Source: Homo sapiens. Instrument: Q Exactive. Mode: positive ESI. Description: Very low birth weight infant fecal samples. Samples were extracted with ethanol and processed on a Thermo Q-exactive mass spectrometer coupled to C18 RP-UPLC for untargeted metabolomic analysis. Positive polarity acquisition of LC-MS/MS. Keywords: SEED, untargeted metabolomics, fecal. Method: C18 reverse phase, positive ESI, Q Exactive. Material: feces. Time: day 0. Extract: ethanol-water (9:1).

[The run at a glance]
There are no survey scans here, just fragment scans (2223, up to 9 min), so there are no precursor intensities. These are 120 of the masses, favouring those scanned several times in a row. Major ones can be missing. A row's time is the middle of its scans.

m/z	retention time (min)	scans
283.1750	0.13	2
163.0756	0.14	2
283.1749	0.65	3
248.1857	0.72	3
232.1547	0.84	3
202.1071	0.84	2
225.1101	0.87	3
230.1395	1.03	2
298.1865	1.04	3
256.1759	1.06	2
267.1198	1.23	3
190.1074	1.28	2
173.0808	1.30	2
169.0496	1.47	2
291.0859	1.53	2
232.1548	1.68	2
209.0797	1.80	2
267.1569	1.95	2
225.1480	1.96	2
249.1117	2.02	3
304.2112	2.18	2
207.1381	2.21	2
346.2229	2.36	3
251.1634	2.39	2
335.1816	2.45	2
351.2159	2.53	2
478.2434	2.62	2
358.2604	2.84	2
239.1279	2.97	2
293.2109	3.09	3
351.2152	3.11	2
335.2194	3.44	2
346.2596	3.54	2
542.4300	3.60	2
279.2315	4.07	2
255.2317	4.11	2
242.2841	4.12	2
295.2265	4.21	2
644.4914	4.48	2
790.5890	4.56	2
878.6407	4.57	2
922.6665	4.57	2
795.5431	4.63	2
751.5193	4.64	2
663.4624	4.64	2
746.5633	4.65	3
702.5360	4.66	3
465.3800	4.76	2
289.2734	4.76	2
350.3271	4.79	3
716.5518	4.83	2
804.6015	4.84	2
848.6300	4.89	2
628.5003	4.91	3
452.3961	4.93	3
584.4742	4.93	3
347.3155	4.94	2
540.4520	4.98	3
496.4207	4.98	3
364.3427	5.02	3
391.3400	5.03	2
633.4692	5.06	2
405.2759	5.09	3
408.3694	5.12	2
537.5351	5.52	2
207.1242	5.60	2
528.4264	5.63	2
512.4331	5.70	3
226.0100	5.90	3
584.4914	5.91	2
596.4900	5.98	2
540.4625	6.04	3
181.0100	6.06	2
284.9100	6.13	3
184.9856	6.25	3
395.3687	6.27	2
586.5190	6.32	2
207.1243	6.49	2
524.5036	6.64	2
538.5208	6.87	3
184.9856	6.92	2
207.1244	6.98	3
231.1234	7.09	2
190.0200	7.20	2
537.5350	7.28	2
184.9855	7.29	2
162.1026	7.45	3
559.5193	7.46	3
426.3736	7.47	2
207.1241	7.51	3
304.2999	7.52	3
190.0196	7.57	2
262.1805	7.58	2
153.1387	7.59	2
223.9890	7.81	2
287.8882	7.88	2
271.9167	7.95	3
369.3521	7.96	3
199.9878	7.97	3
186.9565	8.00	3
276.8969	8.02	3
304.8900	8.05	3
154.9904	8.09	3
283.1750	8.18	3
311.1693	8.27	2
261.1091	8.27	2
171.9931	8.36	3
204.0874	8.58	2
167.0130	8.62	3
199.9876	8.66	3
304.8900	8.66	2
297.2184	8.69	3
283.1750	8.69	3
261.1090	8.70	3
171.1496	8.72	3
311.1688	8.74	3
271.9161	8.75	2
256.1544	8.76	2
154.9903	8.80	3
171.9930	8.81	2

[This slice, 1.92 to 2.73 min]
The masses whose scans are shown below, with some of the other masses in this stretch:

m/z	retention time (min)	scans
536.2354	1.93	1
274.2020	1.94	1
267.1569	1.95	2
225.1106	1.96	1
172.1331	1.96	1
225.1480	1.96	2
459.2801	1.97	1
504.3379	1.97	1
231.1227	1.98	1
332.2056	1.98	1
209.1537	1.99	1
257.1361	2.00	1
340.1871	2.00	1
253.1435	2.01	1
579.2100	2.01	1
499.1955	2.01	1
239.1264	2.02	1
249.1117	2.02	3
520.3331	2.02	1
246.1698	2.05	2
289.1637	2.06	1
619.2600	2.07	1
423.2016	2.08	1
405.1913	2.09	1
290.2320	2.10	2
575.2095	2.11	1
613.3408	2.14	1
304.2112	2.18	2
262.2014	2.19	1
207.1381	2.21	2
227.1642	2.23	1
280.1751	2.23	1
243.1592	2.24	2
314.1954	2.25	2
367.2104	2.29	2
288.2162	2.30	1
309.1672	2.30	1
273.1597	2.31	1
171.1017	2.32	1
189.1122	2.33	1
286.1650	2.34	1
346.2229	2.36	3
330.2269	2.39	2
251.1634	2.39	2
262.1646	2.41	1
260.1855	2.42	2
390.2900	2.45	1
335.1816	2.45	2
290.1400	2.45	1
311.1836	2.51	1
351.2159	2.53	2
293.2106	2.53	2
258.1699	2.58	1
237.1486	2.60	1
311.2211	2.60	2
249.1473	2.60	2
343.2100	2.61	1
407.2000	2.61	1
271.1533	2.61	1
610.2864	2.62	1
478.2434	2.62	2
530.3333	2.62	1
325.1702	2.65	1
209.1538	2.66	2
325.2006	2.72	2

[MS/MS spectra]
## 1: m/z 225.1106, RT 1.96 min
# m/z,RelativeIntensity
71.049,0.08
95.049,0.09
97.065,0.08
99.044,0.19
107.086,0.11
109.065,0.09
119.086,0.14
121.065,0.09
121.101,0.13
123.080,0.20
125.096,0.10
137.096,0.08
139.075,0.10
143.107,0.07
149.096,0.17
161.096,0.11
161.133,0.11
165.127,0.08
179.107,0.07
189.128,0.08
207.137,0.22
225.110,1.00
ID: Fragments with one fitting formula: 121.101 C9H13+, 119.086 C9H11+, 107.086 C8H11+.

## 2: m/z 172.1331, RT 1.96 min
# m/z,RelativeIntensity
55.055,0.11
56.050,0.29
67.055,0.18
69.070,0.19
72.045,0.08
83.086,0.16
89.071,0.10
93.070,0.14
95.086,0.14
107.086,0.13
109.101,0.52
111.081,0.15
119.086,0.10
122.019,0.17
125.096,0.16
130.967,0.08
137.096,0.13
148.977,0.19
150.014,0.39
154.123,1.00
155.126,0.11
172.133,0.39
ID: C9H18NO2+; most likely C9H17NO2 as [M+H]+. No structure assigned.

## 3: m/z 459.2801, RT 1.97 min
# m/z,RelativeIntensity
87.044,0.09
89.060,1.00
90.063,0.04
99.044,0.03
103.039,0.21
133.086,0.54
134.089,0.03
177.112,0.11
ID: [M+H]+ of C20H42O11, probably decaethylene glycol, OCCOCCOCCOCCOCCOCCOCCOCCOCCOCCO. Class: Organooxygen compounds.
Chance of each structure for C20H42O11 [M+H]+:
  decaethylene glycol, OCCOCCOCCOCCOCCOCCOCCOCCOCCOCCO, p=76%
  other, p=24%

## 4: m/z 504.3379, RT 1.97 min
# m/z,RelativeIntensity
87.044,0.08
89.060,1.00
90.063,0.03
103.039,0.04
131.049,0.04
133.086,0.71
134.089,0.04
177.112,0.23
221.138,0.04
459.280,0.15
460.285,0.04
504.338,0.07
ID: [M+NH4]+ of C22H46O11; best candidate, uncertain: CCOCCOCCOCCOCCOCCOCCOCCOCCOCCOCCO. Class: Organooxygen compounds.
Chance of each structure for C22H46O11 [M+NH4]+:
  CCOCCOCCOCCOCCOCCOCCOCCOCCOCCOCCO, p=64%
  OCCOCCOCCOCCOCCCCOCCOCCOCCOCCOCCO, p=3%
  other, p=33%

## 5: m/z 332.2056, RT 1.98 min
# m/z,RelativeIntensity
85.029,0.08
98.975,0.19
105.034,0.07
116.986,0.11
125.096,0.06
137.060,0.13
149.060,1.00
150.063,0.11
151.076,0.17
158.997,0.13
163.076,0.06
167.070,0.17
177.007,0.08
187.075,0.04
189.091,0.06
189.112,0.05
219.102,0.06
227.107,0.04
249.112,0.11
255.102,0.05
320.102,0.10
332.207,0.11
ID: Tentative composition C16H30NO6+. This scan alone may not settle the call.

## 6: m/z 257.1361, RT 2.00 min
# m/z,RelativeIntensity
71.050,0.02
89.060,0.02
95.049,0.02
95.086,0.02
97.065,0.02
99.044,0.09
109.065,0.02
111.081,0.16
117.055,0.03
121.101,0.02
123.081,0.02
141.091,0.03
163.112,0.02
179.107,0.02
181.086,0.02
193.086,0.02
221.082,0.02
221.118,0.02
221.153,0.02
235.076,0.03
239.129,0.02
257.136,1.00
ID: C11H22NaO5+; most likely C11H22O5 as [M+Na]+. No structure assigned. This ion alone may not settle the call.

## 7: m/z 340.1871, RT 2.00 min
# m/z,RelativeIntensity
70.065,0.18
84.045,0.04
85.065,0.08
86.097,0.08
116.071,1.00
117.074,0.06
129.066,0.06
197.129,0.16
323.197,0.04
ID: Tentatively CCC(C)C(NC(=O)C1CCC(=O)N1)C(=O)N1CCCC1C(=O)O or a related isomer (C16H25N3O5, [M+H]+).

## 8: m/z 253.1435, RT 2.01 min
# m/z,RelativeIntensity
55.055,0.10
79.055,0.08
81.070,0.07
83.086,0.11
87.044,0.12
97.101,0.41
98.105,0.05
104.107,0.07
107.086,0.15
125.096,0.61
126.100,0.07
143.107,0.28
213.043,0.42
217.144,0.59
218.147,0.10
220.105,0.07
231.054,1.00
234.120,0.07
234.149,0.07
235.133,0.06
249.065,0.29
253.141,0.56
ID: Losses from the precursor: C6H10O4 to 107.086. Fragments with one fitting formula: 107.086 C8H11+, 97.101 C7H13+, 87.044 C4H7O2+, 83.086 C6H11+, 55.055 C4H7+.

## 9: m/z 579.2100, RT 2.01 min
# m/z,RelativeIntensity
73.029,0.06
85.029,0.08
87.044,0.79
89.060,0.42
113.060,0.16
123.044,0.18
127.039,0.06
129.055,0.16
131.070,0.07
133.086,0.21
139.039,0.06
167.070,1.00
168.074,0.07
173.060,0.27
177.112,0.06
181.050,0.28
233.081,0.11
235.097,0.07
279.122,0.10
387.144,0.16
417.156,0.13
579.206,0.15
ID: Tentative composition C28H35O13+.

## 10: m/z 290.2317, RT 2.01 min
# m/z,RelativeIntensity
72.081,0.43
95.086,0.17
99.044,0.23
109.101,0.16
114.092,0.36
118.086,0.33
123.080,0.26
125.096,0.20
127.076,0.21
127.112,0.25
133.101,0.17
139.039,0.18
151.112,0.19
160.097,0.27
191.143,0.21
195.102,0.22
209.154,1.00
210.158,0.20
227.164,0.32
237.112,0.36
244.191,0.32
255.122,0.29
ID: Tentative composition C15H32NO4+. This scan alone may not settle the call.

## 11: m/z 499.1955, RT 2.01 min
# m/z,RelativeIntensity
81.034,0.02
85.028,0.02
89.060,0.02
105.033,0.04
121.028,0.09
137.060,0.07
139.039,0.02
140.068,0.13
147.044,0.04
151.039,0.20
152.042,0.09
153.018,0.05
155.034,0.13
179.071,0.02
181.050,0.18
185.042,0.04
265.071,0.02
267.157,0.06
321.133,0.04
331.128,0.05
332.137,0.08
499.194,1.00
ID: C25H32NaO9+; most likely C25H32O9 as [M+Na]+. No structure assigned. This ion alone may not settle the call.

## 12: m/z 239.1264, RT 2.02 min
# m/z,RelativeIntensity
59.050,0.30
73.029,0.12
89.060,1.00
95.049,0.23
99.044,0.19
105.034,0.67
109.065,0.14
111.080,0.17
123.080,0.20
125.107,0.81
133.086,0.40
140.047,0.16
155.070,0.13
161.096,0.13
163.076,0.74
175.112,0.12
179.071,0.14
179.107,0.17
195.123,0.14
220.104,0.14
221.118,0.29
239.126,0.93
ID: Composition C13H19O4+; not identified further. This scan alone may not settle the call.

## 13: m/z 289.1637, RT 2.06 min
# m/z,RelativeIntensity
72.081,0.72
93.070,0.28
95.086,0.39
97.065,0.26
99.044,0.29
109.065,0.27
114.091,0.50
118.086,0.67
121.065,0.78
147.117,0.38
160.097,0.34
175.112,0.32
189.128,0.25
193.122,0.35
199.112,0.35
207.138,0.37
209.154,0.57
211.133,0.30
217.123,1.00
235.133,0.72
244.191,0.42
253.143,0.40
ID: Losses from the precursor: 2 H2O to 253.143, 3 H2O to 235.133. Fragments with one fitting formula: 147.117 C11H15+, 118.086 C5H12NO2+, 95.086 C7H11+, 93.070 C7H9+, 72.081 C4H10N+.

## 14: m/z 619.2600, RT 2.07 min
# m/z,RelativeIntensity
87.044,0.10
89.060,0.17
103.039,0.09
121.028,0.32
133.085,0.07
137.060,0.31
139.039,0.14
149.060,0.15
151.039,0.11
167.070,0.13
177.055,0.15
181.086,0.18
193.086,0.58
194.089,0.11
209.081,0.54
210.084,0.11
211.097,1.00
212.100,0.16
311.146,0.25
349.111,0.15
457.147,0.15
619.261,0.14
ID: C26H44NaO15+; most likely C26H44O15 as [M+Na]+. No structure assigned. This ion alone may not settle the call.

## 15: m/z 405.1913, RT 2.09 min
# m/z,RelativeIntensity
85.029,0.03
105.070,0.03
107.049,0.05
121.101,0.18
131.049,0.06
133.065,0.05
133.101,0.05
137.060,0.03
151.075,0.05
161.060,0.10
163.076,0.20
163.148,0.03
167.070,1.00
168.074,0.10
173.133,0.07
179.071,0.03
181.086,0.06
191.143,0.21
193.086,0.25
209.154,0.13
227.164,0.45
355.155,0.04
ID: Composition C22H29O7+; not identified further. This scan alone may not settle the call.

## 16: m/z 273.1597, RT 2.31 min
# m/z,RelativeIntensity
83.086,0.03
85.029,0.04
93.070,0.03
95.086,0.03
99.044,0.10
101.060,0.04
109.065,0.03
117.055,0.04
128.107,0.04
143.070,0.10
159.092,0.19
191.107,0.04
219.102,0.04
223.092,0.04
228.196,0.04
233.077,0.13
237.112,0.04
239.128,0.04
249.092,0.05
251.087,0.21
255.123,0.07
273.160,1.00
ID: Fragments with one fitting formula: 95.086 C7H11+, 93.070 C7H9+, 85.029 C4H5O2+, 83.086 C6H11+.

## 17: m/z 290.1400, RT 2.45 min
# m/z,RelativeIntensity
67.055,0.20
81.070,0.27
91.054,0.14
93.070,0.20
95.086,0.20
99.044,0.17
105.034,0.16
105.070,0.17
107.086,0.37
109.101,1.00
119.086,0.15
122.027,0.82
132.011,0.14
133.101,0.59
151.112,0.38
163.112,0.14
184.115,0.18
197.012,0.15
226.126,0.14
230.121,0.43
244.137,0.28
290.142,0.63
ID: C13H24NO4S+; most likely C13H23NO4S as [M+H]+. No structure assigned. Class: Carboxylic acids and derivatives.

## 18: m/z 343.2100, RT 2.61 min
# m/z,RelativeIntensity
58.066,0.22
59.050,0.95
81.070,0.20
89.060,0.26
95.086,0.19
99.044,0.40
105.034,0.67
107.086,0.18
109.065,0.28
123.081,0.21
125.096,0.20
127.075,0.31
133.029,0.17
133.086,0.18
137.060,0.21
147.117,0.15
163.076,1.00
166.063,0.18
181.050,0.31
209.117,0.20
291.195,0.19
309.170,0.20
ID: Fragment formulas: 163.076 C10H11O2+, 105.034 C7H5O+, 59.050 C3H7O+. Tentative composition C18H31O6+.

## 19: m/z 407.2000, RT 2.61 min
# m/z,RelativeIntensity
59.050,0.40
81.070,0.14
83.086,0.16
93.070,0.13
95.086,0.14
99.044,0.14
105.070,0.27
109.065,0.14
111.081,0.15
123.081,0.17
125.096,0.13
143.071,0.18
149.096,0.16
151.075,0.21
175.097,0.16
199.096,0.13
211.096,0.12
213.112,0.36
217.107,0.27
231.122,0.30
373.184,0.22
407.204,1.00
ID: Fragments with one fitting formula: 105.070 C8H9+, 95.086 C7H11+, 83.086 C6H11+, 81.070 C6H9+, 59.050 C3H7O+.

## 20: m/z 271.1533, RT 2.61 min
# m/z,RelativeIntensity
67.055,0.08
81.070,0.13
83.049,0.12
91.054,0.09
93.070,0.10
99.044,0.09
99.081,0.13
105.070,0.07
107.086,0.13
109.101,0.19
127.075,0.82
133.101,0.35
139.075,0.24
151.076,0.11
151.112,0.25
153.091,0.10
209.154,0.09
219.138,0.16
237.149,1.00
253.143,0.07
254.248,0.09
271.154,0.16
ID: Tentative composition C14H23O5+. This scan alone may not settle the call.

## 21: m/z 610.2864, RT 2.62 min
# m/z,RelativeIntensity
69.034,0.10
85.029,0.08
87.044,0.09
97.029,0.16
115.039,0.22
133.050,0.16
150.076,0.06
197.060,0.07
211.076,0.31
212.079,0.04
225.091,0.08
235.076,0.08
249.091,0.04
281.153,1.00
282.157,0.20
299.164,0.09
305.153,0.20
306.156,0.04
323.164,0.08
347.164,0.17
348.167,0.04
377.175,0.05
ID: Tentatively Aceroside III, OCC1(O)COC(OCC2OC(OC3CCCCc4ccc(O)c(c4)Oc4ccc(cc4)CC3)C(O)C(O)C2O)C1O or a related isomer (C30H40O12, [M+NH4]+).
Chance of each structure for C30H40O12 [M+NH4]+:
  Aceroside III, OCC1(O)COC(OCC2OC(OC3CCCCc4ccc(O)c(c4)Oc4ccc(cc4)CC3)C(O)C(O)C2O)C1O, p=34%
  OCC1(O)COC(OCC2OC(OC3CCCCc4ccc(O)c(c4)Oc4cccc(c4)CC3)C(O)C(O)C2O)C1O, p=13%
  other, p=53%

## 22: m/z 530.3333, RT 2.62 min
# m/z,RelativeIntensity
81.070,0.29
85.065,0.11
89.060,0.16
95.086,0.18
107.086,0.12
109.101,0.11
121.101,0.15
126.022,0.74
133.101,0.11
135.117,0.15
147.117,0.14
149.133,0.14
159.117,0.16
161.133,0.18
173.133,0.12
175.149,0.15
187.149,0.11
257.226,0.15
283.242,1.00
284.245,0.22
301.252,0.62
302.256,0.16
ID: C27H48NO9+; most likely C27H44O9 as [M+NH4]+. No structure assigned. Class: Steroids and steroid derivatives.

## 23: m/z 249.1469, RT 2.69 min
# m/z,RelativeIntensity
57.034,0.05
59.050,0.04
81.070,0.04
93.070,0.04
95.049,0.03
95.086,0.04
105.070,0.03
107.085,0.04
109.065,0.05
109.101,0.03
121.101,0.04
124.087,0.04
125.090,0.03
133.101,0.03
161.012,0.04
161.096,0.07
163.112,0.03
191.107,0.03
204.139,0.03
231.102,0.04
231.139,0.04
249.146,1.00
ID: C15H21O3+; most likely C15H20O3 as [M+H]+. No structure assigned. This scan alone may not settle the call.

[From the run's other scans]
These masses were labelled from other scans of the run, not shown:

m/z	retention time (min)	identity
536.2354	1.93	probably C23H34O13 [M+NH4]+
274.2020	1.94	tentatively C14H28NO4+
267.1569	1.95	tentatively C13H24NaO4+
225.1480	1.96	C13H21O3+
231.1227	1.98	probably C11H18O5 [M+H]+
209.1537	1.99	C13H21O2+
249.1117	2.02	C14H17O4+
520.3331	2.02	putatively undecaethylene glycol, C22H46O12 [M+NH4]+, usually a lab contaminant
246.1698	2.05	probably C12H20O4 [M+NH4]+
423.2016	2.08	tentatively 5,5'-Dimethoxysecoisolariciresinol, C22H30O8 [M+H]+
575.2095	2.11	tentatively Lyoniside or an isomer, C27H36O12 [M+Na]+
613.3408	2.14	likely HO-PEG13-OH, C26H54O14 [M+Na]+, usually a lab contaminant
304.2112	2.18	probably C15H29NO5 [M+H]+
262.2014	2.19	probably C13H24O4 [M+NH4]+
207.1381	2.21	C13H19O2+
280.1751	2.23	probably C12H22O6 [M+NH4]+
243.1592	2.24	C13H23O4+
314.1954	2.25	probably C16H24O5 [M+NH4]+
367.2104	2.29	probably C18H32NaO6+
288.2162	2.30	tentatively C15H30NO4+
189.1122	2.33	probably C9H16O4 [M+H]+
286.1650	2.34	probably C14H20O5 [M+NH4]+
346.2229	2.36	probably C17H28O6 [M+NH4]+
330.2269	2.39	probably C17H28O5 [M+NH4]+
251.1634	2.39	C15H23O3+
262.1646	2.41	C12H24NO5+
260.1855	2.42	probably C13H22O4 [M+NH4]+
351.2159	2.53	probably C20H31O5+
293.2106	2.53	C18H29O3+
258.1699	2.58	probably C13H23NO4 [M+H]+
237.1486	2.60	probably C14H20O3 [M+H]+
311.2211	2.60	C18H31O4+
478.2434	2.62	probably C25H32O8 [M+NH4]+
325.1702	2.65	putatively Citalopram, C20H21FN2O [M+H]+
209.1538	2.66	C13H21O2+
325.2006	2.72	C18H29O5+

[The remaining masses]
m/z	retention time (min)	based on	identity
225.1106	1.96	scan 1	no label
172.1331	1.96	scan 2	probably C9H17NO2 [M+H]+
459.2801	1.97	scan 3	likely decaethylene glycol, C20H42O11 [M+H]+, usually a lab contaminant
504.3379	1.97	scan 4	tentatively CCOCCOCCOCCOCCOCCOCCOCCOCCOCCOCCO, C22H46O11 [M+NH4]+, usually a lab contaminant
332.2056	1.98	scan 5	tentatively C16H30NO6+
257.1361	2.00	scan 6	probably C11H22O5 [M+Na]+
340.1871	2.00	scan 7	tentatively CCC(C)C(NC(=O)C1CCC(=O)N1)C(=O)N1CCCC1C(=O)O or an isomer, C16H25N3O5 [M+H]+
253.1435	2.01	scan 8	no label
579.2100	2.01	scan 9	tentatively C28H35O13+
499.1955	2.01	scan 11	probably C25H32O9 [M+Na]+
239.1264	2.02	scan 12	probably C13H19O4+
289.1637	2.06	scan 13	no label
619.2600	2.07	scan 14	probably C26H44O15 [M+Na]+
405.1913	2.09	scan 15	probably C22H29O7+
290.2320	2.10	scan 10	tentatively C15H32NO4+
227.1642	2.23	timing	probably [M+H-H2O]+ of the molecule that gives 262.2014 (C13H24O4)
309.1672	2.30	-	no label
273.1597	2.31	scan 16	no label
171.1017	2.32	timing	probably [M+H-H2O]+ of the molecule that gives 189.1122 (C9H16O4)
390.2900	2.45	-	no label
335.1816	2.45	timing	probably [M+Na]+ of the molecule that gives 330.2269 (C17H28O5)
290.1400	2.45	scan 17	probably C13H23NO4S [M+H]+
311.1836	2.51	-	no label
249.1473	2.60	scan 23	probably C15H20O3 [M+H]+
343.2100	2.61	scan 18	tentatively C18H31O6+
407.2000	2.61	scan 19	no label
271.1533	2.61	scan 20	tentatively C14H23O5+
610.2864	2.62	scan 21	tentatively Aceroside III or an isomer, C30H40O12 [M+NH4]+
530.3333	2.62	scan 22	probably C27H44O9 [M+NH4]+

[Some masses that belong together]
- At 2.19 min, 2 masses probably come from one molecule, C13H24O4: 262.2014 [M+NH4]+ and 227.1642 [M+H-H2O]+.
- At 2.33 min, 2 masses probably come from one molecule, C9H16O4: 189.1122 [M+H]+ and 171.1017 [M+H-H2O]+.
- At 2.39 min, 2 masses probably come from one molecule, C17H28O5: 330.2269 [M+NH4]+ and 335.1816 [M+Na]+.